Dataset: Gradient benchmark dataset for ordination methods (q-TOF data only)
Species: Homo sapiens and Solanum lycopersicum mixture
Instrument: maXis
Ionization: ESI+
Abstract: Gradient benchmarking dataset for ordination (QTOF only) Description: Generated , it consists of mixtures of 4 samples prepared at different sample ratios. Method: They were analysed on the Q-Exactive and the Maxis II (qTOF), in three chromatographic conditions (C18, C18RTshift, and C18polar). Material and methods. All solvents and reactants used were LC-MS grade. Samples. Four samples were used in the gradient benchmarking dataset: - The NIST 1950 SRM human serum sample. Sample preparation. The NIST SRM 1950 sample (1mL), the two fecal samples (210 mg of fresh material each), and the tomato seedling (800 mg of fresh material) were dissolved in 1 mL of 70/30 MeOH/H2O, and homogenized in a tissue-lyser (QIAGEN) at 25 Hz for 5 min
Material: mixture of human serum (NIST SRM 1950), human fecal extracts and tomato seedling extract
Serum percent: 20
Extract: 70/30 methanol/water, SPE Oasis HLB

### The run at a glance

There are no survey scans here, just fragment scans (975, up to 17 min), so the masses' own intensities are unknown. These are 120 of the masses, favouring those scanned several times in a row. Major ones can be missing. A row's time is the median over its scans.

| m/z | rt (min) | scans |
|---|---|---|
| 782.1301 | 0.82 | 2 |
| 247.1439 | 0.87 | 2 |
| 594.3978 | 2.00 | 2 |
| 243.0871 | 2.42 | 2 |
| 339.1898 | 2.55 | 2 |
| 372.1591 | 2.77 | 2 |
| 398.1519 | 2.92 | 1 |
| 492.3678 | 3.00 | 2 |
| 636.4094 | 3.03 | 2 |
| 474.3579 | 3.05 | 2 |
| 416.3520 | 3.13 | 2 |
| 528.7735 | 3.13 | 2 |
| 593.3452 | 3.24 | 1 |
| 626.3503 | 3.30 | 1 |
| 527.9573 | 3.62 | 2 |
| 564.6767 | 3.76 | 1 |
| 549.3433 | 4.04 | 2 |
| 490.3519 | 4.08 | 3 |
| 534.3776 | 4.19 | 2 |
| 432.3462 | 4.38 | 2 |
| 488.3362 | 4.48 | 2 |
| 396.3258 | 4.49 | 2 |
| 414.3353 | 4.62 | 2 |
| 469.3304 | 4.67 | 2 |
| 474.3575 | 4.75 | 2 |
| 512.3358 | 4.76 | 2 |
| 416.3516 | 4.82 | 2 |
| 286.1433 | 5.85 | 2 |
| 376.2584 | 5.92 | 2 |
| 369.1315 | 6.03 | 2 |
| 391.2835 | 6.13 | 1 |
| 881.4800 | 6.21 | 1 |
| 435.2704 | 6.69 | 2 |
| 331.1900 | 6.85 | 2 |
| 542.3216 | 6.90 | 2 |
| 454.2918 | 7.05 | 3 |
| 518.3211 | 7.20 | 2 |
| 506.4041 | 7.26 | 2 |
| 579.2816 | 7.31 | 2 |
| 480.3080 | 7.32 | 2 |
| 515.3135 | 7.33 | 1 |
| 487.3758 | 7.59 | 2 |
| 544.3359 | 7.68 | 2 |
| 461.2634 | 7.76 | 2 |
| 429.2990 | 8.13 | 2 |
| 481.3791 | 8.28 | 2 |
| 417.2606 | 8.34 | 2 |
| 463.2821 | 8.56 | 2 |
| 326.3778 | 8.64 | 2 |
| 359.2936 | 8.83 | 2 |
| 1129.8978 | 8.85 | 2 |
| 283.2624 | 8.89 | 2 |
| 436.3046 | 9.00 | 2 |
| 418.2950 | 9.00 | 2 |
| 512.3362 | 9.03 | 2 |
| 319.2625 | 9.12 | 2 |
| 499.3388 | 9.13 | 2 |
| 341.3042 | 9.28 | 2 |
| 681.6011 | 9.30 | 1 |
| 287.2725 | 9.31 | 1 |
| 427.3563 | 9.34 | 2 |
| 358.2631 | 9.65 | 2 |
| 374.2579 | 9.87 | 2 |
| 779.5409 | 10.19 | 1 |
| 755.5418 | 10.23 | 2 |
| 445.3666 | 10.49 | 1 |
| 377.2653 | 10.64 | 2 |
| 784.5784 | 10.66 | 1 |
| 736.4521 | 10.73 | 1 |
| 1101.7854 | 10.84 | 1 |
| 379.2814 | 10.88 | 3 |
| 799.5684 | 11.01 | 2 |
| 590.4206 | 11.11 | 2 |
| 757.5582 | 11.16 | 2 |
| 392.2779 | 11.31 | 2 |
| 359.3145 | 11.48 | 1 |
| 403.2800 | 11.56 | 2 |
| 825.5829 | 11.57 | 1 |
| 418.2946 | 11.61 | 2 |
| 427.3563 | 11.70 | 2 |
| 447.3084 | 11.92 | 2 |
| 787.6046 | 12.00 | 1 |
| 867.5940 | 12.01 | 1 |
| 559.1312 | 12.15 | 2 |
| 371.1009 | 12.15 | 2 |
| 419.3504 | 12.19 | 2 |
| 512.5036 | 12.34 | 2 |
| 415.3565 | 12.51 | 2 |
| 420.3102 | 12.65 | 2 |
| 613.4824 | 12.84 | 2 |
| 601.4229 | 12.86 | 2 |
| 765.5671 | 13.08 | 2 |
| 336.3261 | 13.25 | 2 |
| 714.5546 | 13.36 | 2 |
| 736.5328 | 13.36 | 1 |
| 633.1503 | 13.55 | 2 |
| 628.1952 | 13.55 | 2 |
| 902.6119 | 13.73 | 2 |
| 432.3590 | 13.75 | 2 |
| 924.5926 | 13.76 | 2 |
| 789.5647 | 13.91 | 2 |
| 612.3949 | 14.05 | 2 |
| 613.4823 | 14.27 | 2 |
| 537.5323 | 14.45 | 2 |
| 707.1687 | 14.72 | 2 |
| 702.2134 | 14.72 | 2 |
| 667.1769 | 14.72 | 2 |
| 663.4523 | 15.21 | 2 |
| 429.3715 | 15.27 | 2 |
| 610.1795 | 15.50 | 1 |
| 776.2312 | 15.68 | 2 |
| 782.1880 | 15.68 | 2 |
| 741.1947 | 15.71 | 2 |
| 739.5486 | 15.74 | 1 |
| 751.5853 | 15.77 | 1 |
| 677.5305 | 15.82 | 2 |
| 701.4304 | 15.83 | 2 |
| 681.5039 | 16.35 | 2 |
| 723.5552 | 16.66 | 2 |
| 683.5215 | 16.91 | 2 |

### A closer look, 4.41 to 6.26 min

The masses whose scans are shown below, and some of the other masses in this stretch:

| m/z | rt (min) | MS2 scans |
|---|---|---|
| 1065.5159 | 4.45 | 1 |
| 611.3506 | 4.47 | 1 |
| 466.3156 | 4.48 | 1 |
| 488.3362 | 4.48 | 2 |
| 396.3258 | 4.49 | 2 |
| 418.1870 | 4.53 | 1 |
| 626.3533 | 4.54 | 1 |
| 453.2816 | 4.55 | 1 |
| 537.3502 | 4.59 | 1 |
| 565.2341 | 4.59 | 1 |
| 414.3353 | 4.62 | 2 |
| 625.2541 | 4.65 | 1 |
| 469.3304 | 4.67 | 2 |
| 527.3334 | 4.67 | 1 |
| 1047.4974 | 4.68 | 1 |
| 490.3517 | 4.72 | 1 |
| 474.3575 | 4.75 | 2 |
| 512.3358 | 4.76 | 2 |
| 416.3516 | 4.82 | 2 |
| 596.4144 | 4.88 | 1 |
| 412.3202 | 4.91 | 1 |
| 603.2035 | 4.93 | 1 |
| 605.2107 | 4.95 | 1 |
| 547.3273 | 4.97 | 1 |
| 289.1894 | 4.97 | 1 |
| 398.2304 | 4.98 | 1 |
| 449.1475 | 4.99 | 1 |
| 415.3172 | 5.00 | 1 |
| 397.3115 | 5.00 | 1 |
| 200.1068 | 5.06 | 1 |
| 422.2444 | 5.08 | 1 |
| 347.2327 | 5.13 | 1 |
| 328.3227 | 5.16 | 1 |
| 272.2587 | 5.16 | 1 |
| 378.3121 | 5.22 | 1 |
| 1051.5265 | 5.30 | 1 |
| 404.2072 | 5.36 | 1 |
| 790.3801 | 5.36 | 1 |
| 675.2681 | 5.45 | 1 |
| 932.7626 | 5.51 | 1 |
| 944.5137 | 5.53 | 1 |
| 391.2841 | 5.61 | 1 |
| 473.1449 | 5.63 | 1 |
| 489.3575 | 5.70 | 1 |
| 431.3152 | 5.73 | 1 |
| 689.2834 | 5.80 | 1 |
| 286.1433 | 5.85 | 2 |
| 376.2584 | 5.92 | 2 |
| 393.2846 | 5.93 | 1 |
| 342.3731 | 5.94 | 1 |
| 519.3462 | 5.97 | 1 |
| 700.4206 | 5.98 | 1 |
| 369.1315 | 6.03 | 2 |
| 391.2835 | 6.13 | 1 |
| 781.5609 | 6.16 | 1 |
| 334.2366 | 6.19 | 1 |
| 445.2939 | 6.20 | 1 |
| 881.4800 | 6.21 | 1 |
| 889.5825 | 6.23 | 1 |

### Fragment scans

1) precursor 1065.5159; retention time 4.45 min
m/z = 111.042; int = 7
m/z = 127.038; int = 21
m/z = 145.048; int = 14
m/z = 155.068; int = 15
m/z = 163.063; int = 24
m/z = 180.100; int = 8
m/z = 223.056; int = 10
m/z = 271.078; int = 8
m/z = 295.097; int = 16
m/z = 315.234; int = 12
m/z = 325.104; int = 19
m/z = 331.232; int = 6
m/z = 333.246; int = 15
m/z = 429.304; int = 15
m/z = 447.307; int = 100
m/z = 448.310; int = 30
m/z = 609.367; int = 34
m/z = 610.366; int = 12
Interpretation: The ion is C50H81O24+. This scan alone may not settle the call.

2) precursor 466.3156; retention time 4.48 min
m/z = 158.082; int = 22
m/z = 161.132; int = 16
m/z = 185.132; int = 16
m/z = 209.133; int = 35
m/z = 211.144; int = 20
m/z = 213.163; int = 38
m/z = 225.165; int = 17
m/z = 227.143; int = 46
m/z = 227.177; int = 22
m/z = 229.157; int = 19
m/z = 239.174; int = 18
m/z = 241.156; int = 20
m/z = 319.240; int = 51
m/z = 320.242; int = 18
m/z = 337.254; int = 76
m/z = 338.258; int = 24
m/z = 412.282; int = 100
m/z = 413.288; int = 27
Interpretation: [M+H]+ of C26H43NO6, probably glycocholic acid, CC(CCC(=O)NCC(=O)O)C1CCC2C3C(O)CC4CC(O)CCC4(C)C3CC(O)C12C. Class: Steroids and steroid derivatives. This scan alone may not settle the call.
Peak formulas, by exact mass:
  158.082 = C7H12NO3+ (piece *C(C)CCC(=O)NCC(=O)O)
  161.132 = C12H17+
  185.132 = C14H17+
  209.133 = C16H17+
  213.163 = C16H21+
  227.143 = C16H19O+
  229.157 = C16H21O+
  319.240 = C24H31+
  412.282 = C26H38NO3+ (loss of 3 H2O)
Candidates for C26H43NO6 [M+H]+, with the chance of each:
  0.83 glycocholic acid, CC(CCC(=O)NCC(=O)O)C1CCC2C3C(O)CC4CC(O)CCC4(C)C3CC(O)C12C
  0.17 other

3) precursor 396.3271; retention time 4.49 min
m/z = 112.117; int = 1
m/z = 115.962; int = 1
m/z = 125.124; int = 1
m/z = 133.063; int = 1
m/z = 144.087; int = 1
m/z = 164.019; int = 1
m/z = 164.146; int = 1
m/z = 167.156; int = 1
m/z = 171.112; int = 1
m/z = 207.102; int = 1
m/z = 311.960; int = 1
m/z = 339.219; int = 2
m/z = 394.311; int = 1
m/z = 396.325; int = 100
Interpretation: Ion formula probably C27H42NO+. This scan alone may not settle the call.

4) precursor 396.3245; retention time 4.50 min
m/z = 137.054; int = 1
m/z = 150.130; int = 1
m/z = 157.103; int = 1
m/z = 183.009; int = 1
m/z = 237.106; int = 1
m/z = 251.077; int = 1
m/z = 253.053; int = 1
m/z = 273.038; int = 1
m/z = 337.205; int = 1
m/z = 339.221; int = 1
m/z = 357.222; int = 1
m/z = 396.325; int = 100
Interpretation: Ion formula probably C27H42NO+. This scan alone may not settle the call.

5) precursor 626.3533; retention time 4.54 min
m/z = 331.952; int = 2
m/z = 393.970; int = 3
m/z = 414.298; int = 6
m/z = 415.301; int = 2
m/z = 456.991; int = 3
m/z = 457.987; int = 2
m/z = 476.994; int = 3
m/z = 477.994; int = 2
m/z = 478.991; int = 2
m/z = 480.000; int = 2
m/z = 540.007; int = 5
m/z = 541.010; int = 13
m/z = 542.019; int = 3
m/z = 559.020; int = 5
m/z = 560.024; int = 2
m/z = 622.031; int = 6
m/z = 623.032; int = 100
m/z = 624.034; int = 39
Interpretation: The ion is C32H52NO11+. Some main peaks are unassigned, so the spectrum may be mixed.

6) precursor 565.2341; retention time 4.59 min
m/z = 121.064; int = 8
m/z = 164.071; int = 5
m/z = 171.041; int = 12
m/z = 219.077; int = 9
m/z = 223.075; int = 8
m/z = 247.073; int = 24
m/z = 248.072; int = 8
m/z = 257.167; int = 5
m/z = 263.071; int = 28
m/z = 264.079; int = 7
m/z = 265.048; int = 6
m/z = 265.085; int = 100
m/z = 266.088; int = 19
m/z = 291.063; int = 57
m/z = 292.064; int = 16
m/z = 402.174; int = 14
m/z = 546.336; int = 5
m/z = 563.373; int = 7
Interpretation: Tentatively O=C(C=Cc1ccc2c(c1)C(C(=O)NCCc1ccc(O)cc1)C(c1ccc(O)cc1)O2)NCCc1ccc(O)cc1 or a related isomer (C34H32N2O6, [M+H]+). Class: 2-arylbenzofuran flavonoids.
Peak formulas, by exact mass:
  121.064 = C8H9O+
  164.071 = C9H10NO2+
  171.041 = C6H7N2O4+
  219.077 = C11H11N2O3+
  223.075 = C15H11O2+
  263.071 = C17H11O3+
  265.048 = C16H9O4+
  265.085 = C17H13O3+
  291.063 = C18H11O4+
Candidates for C34H32N2O6 [M+H]+, with the chance of each:
  0.48 O=C(C=Cc1ccc2c(c1)C(C(=O)NCCc1ccc(O)cc1)C(c1ccc(O)cc1)O2)NCCc1ccc(O)cc1
  0.52 other

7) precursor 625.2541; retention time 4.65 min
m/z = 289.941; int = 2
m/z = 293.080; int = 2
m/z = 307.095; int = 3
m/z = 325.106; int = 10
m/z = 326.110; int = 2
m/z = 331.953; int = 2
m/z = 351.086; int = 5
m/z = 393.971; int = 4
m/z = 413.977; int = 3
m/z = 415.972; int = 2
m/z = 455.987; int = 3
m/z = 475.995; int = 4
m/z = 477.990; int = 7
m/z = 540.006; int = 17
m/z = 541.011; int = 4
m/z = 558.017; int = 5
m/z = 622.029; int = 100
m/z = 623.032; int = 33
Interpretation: Ion formula probably C36H37N2O8+. Some main peaks are unassigned, so the spectrum may be mixed.

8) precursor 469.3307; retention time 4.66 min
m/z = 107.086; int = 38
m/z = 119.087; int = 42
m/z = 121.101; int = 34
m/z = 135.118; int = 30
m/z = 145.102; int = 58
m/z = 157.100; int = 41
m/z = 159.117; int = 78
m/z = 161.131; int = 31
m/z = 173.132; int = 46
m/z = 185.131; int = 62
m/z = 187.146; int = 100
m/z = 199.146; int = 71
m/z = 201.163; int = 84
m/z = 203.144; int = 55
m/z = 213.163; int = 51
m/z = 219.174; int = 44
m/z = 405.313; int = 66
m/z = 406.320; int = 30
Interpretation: The ion is C30H45O4+.

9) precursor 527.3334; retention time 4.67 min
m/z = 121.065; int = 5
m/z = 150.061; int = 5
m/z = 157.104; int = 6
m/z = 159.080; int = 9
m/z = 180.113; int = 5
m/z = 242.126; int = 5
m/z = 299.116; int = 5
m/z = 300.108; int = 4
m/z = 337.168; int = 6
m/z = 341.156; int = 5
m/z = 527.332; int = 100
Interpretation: The ion is C30H48NaO6+. This scan alone may not settle the call.

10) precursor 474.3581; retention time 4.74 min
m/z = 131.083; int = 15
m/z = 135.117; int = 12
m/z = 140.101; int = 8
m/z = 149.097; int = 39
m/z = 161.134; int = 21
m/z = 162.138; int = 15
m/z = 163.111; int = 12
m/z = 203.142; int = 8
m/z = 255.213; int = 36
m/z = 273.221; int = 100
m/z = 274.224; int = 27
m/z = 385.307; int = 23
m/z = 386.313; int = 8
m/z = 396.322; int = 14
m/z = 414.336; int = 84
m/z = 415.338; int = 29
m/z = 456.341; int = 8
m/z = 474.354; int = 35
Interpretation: The ion is C29H48NO4+. Class: Steroids and steroid derivatives. This scan alone may not settle the call.
Peak formulas, by exact mass:
  135.117 = C10H15+
  163.111 = C11H15O+
  203.142 = C14H19O+
  273.221 = C19H29O+
  414.336 = C27H44NO2+ (loss of C2H4O2)

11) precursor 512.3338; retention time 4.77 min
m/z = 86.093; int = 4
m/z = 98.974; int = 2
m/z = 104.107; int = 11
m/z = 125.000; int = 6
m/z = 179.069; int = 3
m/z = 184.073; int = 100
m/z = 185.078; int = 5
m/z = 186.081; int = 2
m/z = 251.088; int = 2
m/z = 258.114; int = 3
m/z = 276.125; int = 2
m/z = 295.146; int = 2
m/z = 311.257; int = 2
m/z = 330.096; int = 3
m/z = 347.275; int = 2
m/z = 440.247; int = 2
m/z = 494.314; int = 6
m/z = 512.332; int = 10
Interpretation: A weak lead: LPC 16:0;O, C24H50NO8P, [M+H]+.
Peak formulas, by exact mass:
  104.107 = C5H14NO+
  125.000 = C2H6O4P+
  184.073 = C5H15NO4P+
  512.332 = precursor

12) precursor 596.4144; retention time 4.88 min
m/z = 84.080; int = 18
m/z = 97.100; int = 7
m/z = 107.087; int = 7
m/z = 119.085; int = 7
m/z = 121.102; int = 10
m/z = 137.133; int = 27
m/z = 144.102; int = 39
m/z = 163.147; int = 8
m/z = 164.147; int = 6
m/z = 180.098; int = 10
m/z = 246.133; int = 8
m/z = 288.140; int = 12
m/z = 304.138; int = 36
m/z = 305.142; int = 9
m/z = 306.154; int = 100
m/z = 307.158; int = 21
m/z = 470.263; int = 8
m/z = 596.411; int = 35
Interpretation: By mass alone: 144.102 C7H14NO2+, 121.102 C9H13+, 119.085 C9H11+, 97.100 C7H13+.

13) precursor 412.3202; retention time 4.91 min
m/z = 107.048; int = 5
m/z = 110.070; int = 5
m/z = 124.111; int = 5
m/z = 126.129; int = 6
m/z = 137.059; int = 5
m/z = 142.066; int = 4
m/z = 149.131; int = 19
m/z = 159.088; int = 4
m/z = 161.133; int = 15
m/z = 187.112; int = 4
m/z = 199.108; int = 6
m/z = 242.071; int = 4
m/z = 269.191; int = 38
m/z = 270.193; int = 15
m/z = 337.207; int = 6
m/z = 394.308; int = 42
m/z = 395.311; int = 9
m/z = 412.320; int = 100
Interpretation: The ion is C27H42NO2+. This scan alone may not settle the call.

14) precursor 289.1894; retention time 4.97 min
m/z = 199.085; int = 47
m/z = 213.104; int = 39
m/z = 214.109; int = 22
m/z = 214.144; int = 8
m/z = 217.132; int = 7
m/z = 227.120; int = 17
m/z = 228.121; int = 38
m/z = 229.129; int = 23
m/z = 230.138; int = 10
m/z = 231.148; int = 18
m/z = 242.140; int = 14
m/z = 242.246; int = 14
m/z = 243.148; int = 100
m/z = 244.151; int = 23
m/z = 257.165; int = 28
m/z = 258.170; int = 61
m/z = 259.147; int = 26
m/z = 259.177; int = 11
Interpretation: Precursor loses C2H6O to 243.148.

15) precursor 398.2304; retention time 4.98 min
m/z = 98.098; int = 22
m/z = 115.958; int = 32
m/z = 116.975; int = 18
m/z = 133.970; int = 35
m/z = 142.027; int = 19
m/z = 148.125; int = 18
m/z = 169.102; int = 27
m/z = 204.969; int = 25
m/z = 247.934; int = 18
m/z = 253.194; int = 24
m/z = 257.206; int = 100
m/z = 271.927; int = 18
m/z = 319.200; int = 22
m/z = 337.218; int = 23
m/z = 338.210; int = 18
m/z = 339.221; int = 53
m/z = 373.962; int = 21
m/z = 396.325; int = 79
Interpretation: Ion formula probably C17H37NO7P+.

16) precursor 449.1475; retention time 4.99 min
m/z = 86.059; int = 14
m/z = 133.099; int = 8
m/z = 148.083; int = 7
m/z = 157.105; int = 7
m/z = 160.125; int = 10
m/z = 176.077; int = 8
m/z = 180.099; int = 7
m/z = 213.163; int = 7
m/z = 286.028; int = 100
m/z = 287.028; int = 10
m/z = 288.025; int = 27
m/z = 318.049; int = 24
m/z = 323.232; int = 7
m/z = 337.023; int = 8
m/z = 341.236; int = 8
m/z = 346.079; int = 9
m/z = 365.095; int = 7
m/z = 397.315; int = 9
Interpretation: The ion is C22H26ClN2O6+. This scan alone may not settle the call.

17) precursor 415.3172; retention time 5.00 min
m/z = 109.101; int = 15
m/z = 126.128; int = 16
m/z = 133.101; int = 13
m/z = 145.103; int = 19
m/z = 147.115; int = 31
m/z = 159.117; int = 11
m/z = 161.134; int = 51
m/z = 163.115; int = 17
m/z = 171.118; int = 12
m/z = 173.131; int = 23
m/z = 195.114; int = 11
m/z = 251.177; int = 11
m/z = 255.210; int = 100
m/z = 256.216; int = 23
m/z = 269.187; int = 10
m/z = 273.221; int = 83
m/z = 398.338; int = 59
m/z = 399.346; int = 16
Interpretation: The ion is C27H43O3+. This scan alone may not settle the call.

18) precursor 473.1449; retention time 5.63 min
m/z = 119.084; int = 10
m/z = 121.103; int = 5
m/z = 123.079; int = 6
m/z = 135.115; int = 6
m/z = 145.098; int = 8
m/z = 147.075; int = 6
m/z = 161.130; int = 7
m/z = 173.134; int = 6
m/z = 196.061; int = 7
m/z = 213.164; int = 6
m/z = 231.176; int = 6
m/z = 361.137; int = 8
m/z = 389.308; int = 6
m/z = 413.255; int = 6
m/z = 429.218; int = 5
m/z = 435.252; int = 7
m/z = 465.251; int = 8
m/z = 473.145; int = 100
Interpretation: The ion is C22H27ClN2NaO6+. This ion alone may not settle the call.

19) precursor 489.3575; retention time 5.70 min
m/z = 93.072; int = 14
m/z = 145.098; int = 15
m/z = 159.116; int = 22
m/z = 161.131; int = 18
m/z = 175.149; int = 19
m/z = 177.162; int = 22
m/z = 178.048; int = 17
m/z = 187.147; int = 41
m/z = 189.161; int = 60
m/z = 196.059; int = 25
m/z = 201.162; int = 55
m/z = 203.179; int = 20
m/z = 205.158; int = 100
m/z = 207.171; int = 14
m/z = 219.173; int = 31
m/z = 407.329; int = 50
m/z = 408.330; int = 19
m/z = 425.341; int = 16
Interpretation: Likely euscaphic acid, CC1CCC2(C(=O)O)CCC3(C)C(=CCC4C5(C)CC(O)C(O)C(C)(C)C5CCC43C)C2C1(C)O or a close isomer (C30H48O5, [M+H]+). Class: Prenol lipids.
Peak formulas, by exact mass:
  159.116 = C12H15+
  187.147 = C14H19+
  201.162 = C15H21+
  203.179 = C15H23+
  205.158 = C14H21O+
  219.173 = C15H23O+
  407.329 = C29H43O+
  425.341 = C29H45O2+ (loss of CH2O2 + H2O)
Candidates for C30H48O5 [M+H]+, with the chance of each:
  0.24 euscaphic acid, CC1CCC2(C(=O)O)CCC3(C)C(=CCC4C5(C)CC(O)C(O)C(C)(C)C5CCC43C)C2C1(C)O
  0.07 arjunic acid, CC1(C)CCC2(C(=O)O)CCC3(C)C(=CCC4C5(C)CC(O)C(O)C(C)(C)C5CCC43C)C2C1O
  0.04 CC(C(=O)O)C1(O)CCC2C3=CCC4C5(C)CC(O)C(O)C(C)(C)C5CCC4(C)C3(C)CCC21C
  0.04 CC1(C)CCC2(C(=O)O)CCC3(C)C(=CCC4C5(C)CC(O)C(O)C(C)(C)C5CCC43C)C2(O)C1
  0.61 other

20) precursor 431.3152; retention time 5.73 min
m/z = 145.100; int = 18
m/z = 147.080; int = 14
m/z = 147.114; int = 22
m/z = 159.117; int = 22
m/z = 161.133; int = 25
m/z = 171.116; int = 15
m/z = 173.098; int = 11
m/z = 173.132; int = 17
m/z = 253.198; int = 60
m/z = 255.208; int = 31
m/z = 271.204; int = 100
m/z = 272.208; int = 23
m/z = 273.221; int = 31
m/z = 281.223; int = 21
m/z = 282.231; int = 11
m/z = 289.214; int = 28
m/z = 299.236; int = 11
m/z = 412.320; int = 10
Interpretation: Ion C27H43O4+, likely [M+H]+ of C27H42O4; structure open.
Peak formulas, by exact mass:
  147.080 = C10H11O+
  159.117 = C12H15+
  161.133 = C12H17+
  171.116 = C13H15+
  173.132 = C13H17+
  271.204 = C19H27O+ (loss of C8H16O3)
  273.221 = C19H29O+ (loss of C8H14O3)
  289.214 = C19H29O2+ (loss of C8H14O2)
  299.236 = C21H31O+ (loss of C6H12O3)

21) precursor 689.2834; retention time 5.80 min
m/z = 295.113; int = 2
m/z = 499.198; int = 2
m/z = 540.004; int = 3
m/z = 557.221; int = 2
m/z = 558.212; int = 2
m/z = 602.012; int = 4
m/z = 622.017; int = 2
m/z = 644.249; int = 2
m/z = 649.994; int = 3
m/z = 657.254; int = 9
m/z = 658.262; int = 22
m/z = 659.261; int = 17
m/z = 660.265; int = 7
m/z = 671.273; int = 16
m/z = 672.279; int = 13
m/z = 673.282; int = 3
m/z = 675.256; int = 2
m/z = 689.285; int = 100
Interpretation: Candidate ion formulas, none certain: C39H42N2NaO8+ 0.77. The first would be C39H42N2O8 as [M+Na]+. If C39H42N2NaO8+: peaks explained: 671.273 C39H40N2NaO7+, 657.254 C38H38N2NaO7+. Precursor loses H2O to 671.273, CH4O to 657.254.

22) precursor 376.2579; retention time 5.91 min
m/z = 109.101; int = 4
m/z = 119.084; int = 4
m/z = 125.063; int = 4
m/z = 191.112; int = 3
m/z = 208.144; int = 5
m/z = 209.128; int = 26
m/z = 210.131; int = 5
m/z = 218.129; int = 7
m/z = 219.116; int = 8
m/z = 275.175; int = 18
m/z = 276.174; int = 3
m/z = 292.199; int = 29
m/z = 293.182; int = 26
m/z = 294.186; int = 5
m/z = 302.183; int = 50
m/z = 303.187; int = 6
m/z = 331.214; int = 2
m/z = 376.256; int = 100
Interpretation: By mass alone: 119.084 C9H11+, 109.101 C8H13+.

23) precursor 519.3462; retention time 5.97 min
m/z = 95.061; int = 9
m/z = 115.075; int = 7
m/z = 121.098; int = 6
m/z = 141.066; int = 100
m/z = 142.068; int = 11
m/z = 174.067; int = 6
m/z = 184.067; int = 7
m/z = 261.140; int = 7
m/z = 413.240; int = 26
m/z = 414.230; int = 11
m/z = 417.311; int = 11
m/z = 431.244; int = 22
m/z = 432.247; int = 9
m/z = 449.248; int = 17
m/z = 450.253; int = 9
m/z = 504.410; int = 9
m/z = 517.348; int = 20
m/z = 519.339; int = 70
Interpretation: By mass alone: 115.075 C6H11O2+, 95.061 C5H7N2+.

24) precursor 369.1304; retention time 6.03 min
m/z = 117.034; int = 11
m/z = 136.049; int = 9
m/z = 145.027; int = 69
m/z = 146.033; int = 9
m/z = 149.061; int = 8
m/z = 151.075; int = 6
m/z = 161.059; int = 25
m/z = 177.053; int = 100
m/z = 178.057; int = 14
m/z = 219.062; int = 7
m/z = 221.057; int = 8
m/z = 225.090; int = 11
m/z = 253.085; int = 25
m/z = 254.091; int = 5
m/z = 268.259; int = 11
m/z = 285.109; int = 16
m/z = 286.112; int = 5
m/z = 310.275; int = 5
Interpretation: The ion is C21H21O6+. This scan alone may not settle the call.

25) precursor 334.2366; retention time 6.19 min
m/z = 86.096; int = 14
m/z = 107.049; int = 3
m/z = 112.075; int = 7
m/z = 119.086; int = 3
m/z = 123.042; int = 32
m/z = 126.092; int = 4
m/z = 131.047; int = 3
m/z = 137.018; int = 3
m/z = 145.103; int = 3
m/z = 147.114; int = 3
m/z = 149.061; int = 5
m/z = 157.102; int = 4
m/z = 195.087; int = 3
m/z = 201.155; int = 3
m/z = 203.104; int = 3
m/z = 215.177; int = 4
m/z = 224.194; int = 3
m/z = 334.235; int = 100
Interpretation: Ion formula probably C20H32NO3+.

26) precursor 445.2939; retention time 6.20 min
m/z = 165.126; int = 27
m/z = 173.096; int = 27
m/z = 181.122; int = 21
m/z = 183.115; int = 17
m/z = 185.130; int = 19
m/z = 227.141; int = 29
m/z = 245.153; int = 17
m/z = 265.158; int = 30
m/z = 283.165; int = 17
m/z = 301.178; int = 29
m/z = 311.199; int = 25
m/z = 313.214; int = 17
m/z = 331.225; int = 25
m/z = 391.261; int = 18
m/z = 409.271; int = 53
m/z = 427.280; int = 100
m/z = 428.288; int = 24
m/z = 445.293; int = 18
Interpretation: Ion C27H41O5+, likely [M+H]+ of C27H40O5; structure open.
Peak formulas, by exact mass:
  165.126 = C11H17O+
  173.096 = C12H13O+
  181.122 = C11H17O2+
  245.153 = C16H21O2+
  301.178 = C19H25O3+ (loss of C8H16O2)
  311.199 = C21H27O2+ (loss of C6H14O3)
  313.214 = C21H29O2+ (loss of C6H12O3)
  331.225 = C21H31O3+ (loss of C6H10O2)
  391.261 = C27H35O2+ (loss of 3 H2O)
  409.271 = C27H37O3+ (loss of 2 H2O)
  445.293 = precursor
Candidates for C27H40O5 [M+H]+, with the chance of each:
  0.19 CC1CCC2(OC1)OC1CC3C4CCC5=CC(O)C(O)CC5(C)C4CC(=O)C3(C)C1C2C
  0.05 CC1CCC2(OC1)OC1CC3C4CCC5CC(O)(O)CCC5(C)C4=CC(=O)C3(C)C1C2C
  0.76 other

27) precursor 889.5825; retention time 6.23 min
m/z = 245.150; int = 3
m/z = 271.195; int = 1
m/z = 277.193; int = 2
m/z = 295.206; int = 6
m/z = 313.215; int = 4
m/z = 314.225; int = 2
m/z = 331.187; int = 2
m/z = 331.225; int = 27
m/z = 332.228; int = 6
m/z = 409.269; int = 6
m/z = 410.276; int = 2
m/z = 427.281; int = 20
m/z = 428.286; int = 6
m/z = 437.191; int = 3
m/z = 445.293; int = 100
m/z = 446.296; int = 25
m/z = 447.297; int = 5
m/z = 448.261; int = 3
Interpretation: Appears at about the same time as scan 26, and together they fit one molecule, C27H40O5, as [M+H]+ there and [2M+H]+ here. So this ion is probably C54H81O10+.
Peak formulas, by exact mass:
  295.206 = C21H27O+
  313.215 = C21H29O2+
  331.225 = C21H31O3+
  427.281 = C27H39O4+
  445.293 = C27H41O5+

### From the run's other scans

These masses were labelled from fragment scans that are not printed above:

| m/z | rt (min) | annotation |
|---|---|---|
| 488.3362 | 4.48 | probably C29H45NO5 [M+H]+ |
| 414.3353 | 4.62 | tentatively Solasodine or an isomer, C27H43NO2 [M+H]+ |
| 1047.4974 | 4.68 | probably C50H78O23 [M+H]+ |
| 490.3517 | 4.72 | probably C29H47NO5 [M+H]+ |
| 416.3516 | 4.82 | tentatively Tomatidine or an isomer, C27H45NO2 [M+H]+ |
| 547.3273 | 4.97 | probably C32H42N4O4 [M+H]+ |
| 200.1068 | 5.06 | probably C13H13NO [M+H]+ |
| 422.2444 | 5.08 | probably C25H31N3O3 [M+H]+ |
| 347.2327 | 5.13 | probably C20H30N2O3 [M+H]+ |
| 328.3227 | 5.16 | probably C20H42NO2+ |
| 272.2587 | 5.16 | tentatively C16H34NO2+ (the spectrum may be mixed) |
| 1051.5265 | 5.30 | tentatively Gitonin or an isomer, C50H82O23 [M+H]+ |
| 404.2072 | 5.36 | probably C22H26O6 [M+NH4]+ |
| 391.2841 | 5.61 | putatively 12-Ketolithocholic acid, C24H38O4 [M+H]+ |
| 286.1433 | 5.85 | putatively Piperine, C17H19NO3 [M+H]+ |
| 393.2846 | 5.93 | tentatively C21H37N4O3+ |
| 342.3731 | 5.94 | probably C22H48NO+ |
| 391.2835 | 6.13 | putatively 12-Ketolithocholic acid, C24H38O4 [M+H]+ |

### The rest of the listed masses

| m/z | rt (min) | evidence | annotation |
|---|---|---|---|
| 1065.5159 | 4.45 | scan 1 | probably C50H81O24+ |
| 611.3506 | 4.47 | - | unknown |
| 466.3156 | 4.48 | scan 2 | likely glycocholic acid, C26H43NO6 [M+H]+ |
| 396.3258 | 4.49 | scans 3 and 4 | tentatively C27H42NO+ |
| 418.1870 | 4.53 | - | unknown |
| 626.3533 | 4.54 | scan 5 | probably C32H52NO11+ (the spectrum may be mixed) |
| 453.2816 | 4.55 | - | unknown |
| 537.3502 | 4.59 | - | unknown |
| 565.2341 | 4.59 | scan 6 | tentatively O=C(C=Cc1ccc2c(c1)C(C(=O)NCCc1ccc(O)cc1)C(c1ccc(O)cc1)O2)NCCc1ccc(O)cc1 or an isomer, C34H32N2O6 [M+H]+ |
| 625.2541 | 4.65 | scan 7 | tentatively C36H37N2O8+ (the spectrum may be mixed) |
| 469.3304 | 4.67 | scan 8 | probably C30H45O4+ |
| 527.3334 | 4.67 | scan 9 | probably C30H48NaO6+ |
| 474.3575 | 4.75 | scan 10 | probably C29H48NO4+ |
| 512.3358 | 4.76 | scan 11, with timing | tentatively LPC 16:0;O, C24H50NO8P [M+H]+, though it may just be [M+Na]+ of the molecule that gives 490.3517 (C29H47NO5) |
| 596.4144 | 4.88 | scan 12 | unknown |
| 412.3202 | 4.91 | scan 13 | probably C27H42NO2+ |
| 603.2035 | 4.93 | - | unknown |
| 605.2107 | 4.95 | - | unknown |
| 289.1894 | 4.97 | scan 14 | unknown |
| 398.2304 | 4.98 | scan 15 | tentatively C17H37NO7P+ |
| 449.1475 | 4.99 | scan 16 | probably C22H26ClN2O6+ |
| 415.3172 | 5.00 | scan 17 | probably C27H43O3+ |
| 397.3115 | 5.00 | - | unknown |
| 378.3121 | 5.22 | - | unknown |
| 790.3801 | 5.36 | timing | probably [2M+NH4]+ of the molecule that gives 404.2072 (C22H26O6) |
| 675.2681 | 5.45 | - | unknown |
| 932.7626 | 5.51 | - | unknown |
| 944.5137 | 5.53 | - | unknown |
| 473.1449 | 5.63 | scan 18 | probably C22H27ClN2NaO6+ |
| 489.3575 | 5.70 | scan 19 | likely euscaphic acid or an isomer, C30H48O5 [M+H]+ |
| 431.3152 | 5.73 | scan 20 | probably C27H42O4 [M+H]+ |
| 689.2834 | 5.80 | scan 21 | unknown |
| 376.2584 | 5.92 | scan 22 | unknown |
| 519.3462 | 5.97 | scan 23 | unknown |
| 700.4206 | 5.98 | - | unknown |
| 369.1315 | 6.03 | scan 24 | probably C21H21O6+ |
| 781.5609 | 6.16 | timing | probably [2M+H]+ of the molecule that gives 391.2835 (putatively 12-Ketolithocholic acid) |
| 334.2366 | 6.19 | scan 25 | tentatively C20H32NO3+ |
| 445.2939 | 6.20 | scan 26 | probably C27H40O5 [M+H]+ |
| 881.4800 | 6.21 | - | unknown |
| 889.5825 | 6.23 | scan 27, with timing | probably [2M+H]+ of the molecule that gives 445.2939 (C27H40O5) |

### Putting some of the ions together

- At 5.36 min, 2 masses probably come from one molecule, C22H26O6: 404.2072 [M+NH4]+ and 790.3801 [2M+NH4]+.
- At 6.13 min, 2 masses probably come from one molecule, putatively 12-Ketolithocholic acid (C24H38O4): 391.2835 [M+H]+ and 781.5609 [2M+H]+.
- At 6.20 min, 2 masses probably come from one molecule, C27H40O5: 445.2939 [M+H]+ and 889.5825 [2M+H]+.